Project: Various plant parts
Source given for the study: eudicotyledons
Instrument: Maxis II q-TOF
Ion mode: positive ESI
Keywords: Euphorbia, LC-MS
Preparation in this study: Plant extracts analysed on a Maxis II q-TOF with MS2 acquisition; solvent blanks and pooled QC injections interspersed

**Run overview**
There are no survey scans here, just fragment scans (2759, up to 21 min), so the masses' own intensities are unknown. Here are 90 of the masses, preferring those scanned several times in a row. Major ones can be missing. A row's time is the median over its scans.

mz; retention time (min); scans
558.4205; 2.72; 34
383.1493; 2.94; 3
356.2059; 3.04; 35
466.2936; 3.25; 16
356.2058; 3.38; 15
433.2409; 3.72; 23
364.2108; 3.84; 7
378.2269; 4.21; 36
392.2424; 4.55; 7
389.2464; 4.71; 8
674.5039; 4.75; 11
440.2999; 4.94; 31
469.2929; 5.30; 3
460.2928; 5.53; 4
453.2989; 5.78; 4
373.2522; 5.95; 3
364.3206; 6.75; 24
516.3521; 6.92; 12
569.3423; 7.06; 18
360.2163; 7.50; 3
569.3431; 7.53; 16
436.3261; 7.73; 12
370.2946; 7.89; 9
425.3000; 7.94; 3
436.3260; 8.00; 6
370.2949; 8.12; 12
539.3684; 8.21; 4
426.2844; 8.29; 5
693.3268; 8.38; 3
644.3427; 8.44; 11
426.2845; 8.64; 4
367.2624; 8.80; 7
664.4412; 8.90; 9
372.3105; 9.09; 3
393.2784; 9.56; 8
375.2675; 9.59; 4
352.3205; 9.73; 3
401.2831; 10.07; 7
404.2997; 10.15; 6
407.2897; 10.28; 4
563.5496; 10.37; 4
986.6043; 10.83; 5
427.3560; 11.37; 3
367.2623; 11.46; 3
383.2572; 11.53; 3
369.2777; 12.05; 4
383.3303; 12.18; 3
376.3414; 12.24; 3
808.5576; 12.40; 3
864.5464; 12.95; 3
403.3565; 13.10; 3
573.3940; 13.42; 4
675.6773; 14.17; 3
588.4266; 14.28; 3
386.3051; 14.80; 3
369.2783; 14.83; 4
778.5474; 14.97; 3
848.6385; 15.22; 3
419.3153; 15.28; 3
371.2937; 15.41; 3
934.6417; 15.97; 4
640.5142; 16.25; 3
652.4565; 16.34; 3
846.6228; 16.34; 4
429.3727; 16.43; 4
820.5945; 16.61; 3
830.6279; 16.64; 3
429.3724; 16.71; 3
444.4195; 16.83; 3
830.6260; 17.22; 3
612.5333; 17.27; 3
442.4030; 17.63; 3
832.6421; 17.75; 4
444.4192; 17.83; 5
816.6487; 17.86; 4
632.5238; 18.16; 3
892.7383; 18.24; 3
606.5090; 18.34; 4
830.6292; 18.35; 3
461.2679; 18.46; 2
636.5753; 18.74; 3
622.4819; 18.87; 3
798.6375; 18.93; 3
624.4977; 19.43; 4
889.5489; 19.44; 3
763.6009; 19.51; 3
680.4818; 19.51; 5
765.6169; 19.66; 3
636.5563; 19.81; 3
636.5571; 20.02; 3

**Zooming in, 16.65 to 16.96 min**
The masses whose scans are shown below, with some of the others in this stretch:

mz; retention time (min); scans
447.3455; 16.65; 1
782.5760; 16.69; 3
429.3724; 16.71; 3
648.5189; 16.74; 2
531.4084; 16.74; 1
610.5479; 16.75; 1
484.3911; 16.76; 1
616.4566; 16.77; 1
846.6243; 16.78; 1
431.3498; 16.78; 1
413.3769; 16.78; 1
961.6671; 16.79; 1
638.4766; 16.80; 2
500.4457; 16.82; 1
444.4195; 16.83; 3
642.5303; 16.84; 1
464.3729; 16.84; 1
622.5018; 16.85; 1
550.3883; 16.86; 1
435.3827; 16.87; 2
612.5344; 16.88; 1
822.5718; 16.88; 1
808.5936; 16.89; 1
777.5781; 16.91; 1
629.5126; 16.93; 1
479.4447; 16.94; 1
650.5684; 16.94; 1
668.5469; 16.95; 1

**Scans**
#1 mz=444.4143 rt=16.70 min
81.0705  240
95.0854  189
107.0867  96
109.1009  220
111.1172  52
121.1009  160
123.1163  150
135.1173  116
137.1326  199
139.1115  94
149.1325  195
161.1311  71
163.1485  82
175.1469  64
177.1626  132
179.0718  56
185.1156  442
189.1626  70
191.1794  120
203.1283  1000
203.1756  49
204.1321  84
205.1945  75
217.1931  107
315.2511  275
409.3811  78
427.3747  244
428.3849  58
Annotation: By mass alone: 139.1115 C9H15O+, 137.1326 C10H17+, 109.1009 C8H13+, 95.0854 C7H11+. Formula: undetermined. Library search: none.

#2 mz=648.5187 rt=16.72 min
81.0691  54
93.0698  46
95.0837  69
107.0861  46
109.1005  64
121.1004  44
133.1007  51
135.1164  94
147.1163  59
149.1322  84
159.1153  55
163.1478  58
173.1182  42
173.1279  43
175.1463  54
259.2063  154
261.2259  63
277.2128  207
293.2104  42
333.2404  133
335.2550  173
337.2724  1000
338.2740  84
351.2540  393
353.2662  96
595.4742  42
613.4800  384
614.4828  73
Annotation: Ion formula C39H70NO6+; adduct and structure open. Estimated probability 0.96.
Peak formulas, by exact mass:
- 81.0691 = C6H9+
- 93.0698 = C7H9+
- 107.0861 = C8H11+
- 109.1005 = C8H13+
- 159.1153 = C12H15+
- 163.1478 = C12H19+
- 293.2104 = C18H29O3+
- 333.2404 = C21H33O3+
- 337.2724 = C21H37O3+
- 351.2540 = C24H33NO+•
- 353.2662 = C21H37O4+
- 613.4800 = C39H65O5+

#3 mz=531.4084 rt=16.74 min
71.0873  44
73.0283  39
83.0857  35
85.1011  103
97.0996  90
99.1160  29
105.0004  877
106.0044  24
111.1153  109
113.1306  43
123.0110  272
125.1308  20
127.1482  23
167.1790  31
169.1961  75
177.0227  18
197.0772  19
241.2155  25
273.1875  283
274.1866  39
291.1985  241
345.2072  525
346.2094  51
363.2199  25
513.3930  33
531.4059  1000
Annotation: Level 2: C30H58O5S | [M+H]+ | CCCCCCCCCCCCOC(=O)CCSCCC(=O)OCCCCCCC(O)CCCCC Chain, branch and double-bond positions are not determined.
Peak formulas, by exact mass:
- 73.0283 = C3H5O2+
- 83.0857 = C6H11+
- 85.1011 = C6H13+
- 99.1160 = C7H15+
- 105.0004 = C3H5O2S+
- 123.0110 = C3H7O3S+
- 127.1482 = C9H19+
- 167.1790 = C12H23+
- 241.2155 = C15H29O2+
- 273.1875 = C15H29O2S+
- 291.1985 = C15H31O3S+
- 345.2072 = C18H33O4S+
- 363.2199 = C18H35O5S+
- 513.3930 = C30H57O4S+
- 531.4059 = C30H59O5S+ (precursor)

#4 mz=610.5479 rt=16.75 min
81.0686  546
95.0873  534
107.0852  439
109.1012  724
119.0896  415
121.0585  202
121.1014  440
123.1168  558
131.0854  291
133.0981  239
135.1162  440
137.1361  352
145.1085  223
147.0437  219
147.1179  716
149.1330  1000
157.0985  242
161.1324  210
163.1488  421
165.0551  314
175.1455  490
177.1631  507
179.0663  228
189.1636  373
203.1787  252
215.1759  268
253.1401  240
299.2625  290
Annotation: By mass alone: 131.0854 C10H11+, 109.1012 C8H13+, 107.0852 C8H11+. Formula: undetermined. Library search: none.

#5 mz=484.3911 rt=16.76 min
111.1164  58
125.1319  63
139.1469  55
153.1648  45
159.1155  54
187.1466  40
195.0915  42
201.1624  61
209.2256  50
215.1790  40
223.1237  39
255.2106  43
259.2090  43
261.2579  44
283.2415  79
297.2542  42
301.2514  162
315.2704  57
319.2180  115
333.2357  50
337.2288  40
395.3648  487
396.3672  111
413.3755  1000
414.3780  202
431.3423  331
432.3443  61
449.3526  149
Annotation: Tentative composition C29H55ClNO2+. Estimated probability 0.89.
Peak formulas, by exact mass:
- 111.1164 = C8H15+
- 125.1319 = C9H17+
- 139.1469 = C10H19+
- 159.1155 = C12H15+
- 201.1624 = C15H21+
- 209.2256 = C15H29+
- 215.1790 = C16H23+
- 255.2106 = C19H27+
- 261.2579 = C19H33+
- 431.3423 = C29H48Cl+
- 449.3526 = C29H50ClO+

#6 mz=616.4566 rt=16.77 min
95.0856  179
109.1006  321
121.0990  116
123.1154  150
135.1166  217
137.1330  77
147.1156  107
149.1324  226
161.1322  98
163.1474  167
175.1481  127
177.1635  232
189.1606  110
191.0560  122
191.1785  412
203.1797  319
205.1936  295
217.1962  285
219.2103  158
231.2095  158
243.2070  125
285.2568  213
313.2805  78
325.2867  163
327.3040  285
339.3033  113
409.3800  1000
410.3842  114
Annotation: Tentative composition C37H62NO6+. Estimated probability 0.58.
Structure candidates for C37H58O6 [M+NH4]+, most likely first:
- C=C(C)C1CCC2(COC(=O)CCC(=O)OC)CCC3(C)C(CCC4C5(C)CCC(OC(C)=O)C(C)(C)C5CCC43C)C12 6%
- C=C(C)C1CCC2(C(=O)O)CCC3(C)C(CCC4C5(C)CCC(OC(=O)CC(C)(C)CC(=O)O)C(C)(C)C5CCC43C)C12 4%
- C=C(C)C1CCC2(C(=O)O)CCC3(C)C(CCC4C5(C)CCC(OC(=O)CC(C)(CC)C(=O)O)C(C)(C)C5CCC43C)C12 3%
- none of these 87%
Peak formulas, by exact mass:
- 95.0856 = C7H11+
- 109.1006 = C8H13+
- 163.1474 = C12H19+
- 177.1635 = C13H21+
- 191.1785 = C14H23+
- 203.1797 = C15H23+
- 205.1936 = C15H25+
- 219.2103 = C16H27+
- 231.2095 = C17H27+
- 285.2568 = C21H33+
- 325.2867 = C24H37+
- 327.3040 = C24H39+
- 339.3033 = C25H39+
- 409.3800 = C30H49+

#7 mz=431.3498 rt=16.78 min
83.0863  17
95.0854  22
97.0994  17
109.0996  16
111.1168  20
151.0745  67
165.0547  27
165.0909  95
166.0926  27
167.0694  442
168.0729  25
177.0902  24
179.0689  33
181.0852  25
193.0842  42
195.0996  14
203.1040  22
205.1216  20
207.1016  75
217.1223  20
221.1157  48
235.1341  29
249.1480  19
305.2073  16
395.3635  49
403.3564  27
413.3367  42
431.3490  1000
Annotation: Ion formula C28H47O3+; adduct and structure open. Estimated probability 0.99.
Peak formulas, by exact mass:
- 95.0854 = C7H11+
- 111.1168 = C8H15+
- 151.0745 = C9H11O2+
- 165.0547 = C9H9O3+
- 165.0909 = C10H13O2+
- 167.0694 = C9H11O3+
- 177.0902 = C11H13O2+
- 179.0689 = C10H11O3+
- 181.0852 = C10H13O3+
- 193.0842 = C11H13O3+
- 205.1216 = C13H17O2+
- 207.1016 = C12H15O3+
- 217.1223 = C14H17O2+
- 221.1157 = C13H17O3+
- 249.1480 = C15H21O3+
- 403.3564 = C27H47O2+
- 431.3490 = C28H47O3+ (precursor)

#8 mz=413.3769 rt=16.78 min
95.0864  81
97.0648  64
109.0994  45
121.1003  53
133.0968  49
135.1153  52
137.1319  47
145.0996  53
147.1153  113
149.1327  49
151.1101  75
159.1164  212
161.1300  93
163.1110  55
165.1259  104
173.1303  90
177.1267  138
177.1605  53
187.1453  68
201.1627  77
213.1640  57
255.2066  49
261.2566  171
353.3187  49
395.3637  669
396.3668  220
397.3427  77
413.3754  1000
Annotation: Ion formula C29H49O+; adduct and structure open.

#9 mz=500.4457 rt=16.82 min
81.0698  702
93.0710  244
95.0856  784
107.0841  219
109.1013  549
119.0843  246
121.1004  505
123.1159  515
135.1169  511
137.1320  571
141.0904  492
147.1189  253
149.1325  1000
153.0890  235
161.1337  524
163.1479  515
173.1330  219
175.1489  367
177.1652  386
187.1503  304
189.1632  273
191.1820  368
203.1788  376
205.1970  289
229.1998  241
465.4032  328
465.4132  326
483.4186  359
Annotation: Ion formula C33H58NO2+; adduct and structure open. Estimated probability 0.94.
Peak formulas, by exact mass:
- 81.0698 = C6H9+
- 95.0856 = C7H11+
- 109.1013 = C8H13+
- 119.0843 = C9H11+
- 137.1320 = C10H17+
- 141.0904 = C8H13O2+
- 163.1479 = C12H19+
- 189.1632 = C14H21+
- 203.1788 = C15H23+
- 483.4186 = C33H55O2+

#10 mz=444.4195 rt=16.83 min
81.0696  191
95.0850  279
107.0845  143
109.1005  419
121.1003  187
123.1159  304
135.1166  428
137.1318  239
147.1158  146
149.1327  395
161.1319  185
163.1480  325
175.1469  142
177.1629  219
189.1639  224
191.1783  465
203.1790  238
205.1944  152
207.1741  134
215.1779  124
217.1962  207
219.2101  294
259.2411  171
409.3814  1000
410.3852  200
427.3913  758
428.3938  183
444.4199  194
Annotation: C30H54NO+; most likely C30H50O as [M+NH4]+. No structure assigned. Estimated probability 0.72.
Structure candidates for C30H50O [M+NH4]+, most likely first:
- beta-amyrin, CC1(C)CCC2(C)CCC3(C)C(=CCC4C5(C)CCC(O)C(C)(C)C5CCC43C)C2C1 21%
- CC(C)C1=C2CCC3(C)C(CCC4C5(C)CCC(O)C(C)(C)C5CCC43C)C2(C)CC1 4%
- none of these 75%
Peak formulas, by exact mass:
- 81.0696 = C6H9+
- 95.0850 = C7H11+
- 107.0845 = C8H11+
- 109.1005 = C8H13+
- 137.1318 = C10H17+
- 163.1480 = C12H19+
- 177.1629 = C13H21+
- 189.1639 = C14H21+
- 191.1783 = C14H23+
- 203.1790 = C15H23+
- 205.1944 = C15H25+
- 207.1741 = C14H23O+
- 215.1779 = C16H23+
- 219.2101 = C16H27+
- 259.2411 = C19H31+
- 409.3814 = C30H49+
- 427.3913 = C30H51O+
- 444.4199 = C30H54NO+ (precursor)

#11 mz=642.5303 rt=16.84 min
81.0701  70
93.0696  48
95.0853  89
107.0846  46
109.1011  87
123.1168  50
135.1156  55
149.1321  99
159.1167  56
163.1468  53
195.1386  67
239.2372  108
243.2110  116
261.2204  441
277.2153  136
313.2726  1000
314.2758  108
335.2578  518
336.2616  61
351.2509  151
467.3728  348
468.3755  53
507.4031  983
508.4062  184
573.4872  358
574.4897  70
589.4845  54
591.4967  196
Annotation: Tentative composition C37H72NO7+.
Peak formulas, by exact mass:
- 81.0701 = C6H9+
- 93.0696 = C7H9+
- 95.0853 = C7H11+
- 107.0846 = C8H11+
- 109.1011 = C8H13+
- 159.1167 = C12H15+
- 163.1468 = C12H19+
- 239.2372 = C16H31O+
- 243.2110 = C18H27+
- 261.2204 = C18H29O+
- 277.2153 = C18H29O2+
- 313.2726 = C19H37O3+
- 335.2578 = C21H35O3+
- 351.2509 = C21H35O4+
- 467.3728 = C28H51O5+

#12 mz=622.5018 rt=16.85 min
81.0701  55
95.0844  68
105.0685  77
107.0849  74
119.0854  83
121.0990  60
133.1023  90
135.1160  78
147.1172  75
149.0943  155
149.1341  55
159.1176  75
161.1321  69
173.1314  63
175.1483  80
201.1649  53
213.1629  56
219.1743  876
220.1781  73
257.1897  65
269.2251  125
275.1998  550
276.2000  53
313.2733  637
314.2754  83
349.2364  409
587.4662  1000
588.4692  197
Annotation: Tentative composition C37H68NO6+.
Peak formulas, by exact mass:
- 81.0701 = C6H9+
- 95.0844 = C7H11+
- 107.0849 = C8H11+
- 119.0854 = C9H11+
- 213.1629 = C16H21+
- 219.1743 = C15H23O+
- 257.1897 = C18H25O+
- 269.2251 = C20H29+
- 275.1998 = C18H27O2+
- 313.2733 = C19H37O3+
- 349.2364 = C21H33O4+
- 587.4662 = C37H63O5+

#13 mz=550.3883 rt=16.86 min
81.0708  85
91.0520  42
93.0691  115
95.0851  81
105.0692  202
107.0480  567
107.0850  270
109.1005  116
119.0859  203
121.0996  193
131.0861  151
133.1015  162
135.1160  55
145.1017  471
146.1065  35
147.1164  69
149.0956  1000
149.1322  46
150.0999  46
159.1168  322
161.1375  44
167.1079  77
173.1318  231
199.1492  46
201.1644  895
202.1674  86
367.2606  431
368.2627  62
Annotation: Tentative composition C35H52NO4+. Estimated probability 0.58.
Peak formulas, by exact mass:
- 93.0691 = C7H9+
- 95.0851 = C7H11+
- 105.0692 = C8H9+
- 107.0480 = C7H7O+
- 107.0850 = C8H11+
- 109.1005 = C8H13+
- 119.0859 = C9H11+
- 149.0956 = C10H13O+
- 159.1168 = C12H15+
- 367.2606 = C25H35O2+

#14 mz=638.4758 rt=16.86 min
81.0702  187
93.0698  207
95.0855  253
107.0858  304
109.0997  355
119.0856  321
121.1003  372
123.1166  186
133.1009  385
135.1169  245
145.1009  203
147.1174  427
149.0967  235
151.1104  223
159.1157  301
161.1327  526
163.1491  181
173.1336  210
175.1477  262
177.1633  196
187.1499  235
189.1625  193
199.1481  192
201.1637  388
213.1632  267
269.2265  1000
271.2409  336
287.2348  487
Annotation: C40H64NO5+; most likely C40H60O5 as [M+NH4]+. No structure assigned. Estimated probability 0.90.
Peak formulas, by exact mass:
- 81.0702 = C6H9+
- 93.0698 = C7H9+
- 95.0855 = C7H11+
- 107.0858 = C8H11+
- 119.0856 = C9H11+
- 145.1009 = C11H13+
- 151.1104 = C10H15O+
- 159.1157 = C12H15+
- 177.1633 = C13H21+
- 189.1625 = C14H21+
- 199.1481 = C15H19+
- 201.1637 = C15H21+
- 213.1632 = C16H21+
- 269.2265 = C20H29+
- 271.2409 = C20H31+
- 287.2348 = C20H31O+

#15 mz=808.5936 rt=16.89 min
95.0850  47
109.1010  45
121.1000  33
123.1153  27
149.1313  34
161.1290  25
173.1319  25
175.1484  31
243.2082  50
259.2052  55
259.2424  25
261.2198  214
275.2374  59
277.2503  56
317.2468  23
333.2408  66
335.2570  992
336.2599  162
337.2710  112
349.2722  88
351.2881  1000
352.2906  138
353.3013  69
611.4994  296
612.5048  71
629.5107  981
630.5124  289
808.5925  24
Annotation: Level 3: MGDG 18:3_19:2 | C46H78O10 | [M+NH4]+. Chain lengths come from the fragments; sn-positions and double-bond positions are open.
Peak formulas, by exact mass:
- 95.0850 = C7H11+
- 109.1010 = C8H13+
- 259.2052 = C18H27O+
- 261.2198 = C18H29O+
- 277.2503 = C19H33O+
- 333.2408 = C21H33O3+
- 335.2570 = C21H35O3+
- 337.2710 = C21H37O3+
- 349.2722 = C22H37O3+
- 351.2881 = C22H39O3+
- 611.4994 = C40H67O4+
- 629.5107 = C40H69O5+
- 808.5925 = C46H82NO10+ (precursor)

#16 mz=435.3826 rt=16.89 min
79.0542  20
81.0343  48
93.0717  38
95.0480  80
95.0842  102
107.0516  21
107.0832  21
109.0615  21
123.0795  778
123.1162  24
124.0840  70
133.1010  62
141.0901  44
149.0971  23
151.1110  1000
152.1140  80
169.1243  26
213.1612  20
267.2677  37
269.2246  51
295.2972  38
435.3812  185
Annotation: Ion formula C28H51O3+; adduct and structure open. Estimated probability 0.94.
Peak formulas, by exact mass:
- 95.0480 = C6H7O+
- 95.0842 = C7H11+
- 123.0795 = C8H11O+
- 141.0901 = C8H13O2+
- 151.1110 = C10H15O+
- 435.3812 = C28H51O3+ (precursor)

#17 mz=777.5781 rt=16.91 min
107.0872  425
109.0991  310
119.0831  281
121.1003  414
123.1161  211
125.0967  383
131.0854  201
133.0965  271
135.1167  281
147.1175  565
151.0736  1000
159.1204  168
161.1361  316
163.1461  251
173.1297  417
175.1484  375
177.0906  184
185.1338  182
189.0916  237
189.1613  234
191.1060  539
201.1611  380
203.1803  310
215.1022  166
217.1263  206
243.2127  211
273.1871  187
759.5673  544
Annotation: Precursor loses H2O to 759.5673. By mass alone: 131.0854 C10H11+. Formula: undetermined. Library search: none.

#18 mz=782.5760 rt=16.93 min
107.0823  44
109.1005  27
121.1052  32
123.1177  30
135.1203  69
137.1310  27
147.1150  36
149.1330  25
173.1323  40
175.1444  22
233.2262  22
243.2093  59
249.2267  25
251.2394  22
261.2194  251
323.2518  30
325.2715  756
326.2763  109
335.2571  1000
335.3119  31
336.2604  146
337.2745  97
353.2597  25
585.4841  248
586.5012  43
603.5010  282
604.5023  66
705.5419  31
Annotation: Precursor ion composition C44H80NO10+; no structure assigned.
Peak formulas, by exact mass:
- 243.2093 = C18H27+
- 261.2194 = C18H29O+
- 325.2715 = C20H37O3+
- 335.2571 = C21H35O3+
- 585.4841 = C38H65O4+
- 586.5012 = C34H68NO6+
- 603.5010 = C41H65NO2+•

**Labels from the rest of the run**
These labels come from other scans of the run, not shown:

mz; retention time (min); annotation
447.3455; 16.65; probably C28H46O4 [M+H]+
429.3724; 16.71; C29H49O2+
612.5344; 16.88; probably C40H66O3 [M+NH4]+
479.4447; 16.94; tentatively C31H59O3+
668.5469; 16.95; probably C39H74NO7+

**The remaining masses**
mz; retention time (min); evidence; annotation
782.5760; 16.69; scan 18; C44H80NO10+
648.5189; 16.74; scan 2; C39H70NO6+
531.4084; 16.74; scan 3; putatively CCCCCCCCCCCCOC(=O)CCSCCC(=O)OCCCCCCC(O)CCCCC or an isomer, C30H58O5S [M+H]+, usually a lab contaminant
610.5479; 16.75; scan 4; no label
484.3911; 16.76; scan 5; tentatively C29H55ClNO2+
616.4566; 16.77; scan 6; tentatively C37H62NO6+
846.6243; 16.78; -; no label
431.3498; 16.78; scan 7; C28H47O3+
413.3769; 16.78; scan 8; probably C29H49O+
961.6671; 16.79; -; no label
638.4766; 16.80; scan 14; probably C40H60O5 [M+NH4]+
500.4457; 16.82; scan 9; C33H58NO2+
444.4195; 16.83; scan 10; probably C30H50O [M+NH4]+
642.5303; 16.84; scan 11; tentatively C37H72NO7+
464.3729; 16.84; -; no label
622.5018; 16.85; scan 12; tentatively C37H68NO6+
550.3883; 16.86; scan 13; tentatively C35H52NO4+
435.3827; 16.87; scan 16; C28H51O3+
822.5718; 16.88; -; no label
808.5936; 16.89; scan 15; MGDG 18:3_19:2, C46H78O10 [M+NH4]+
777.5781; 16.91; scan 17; no label
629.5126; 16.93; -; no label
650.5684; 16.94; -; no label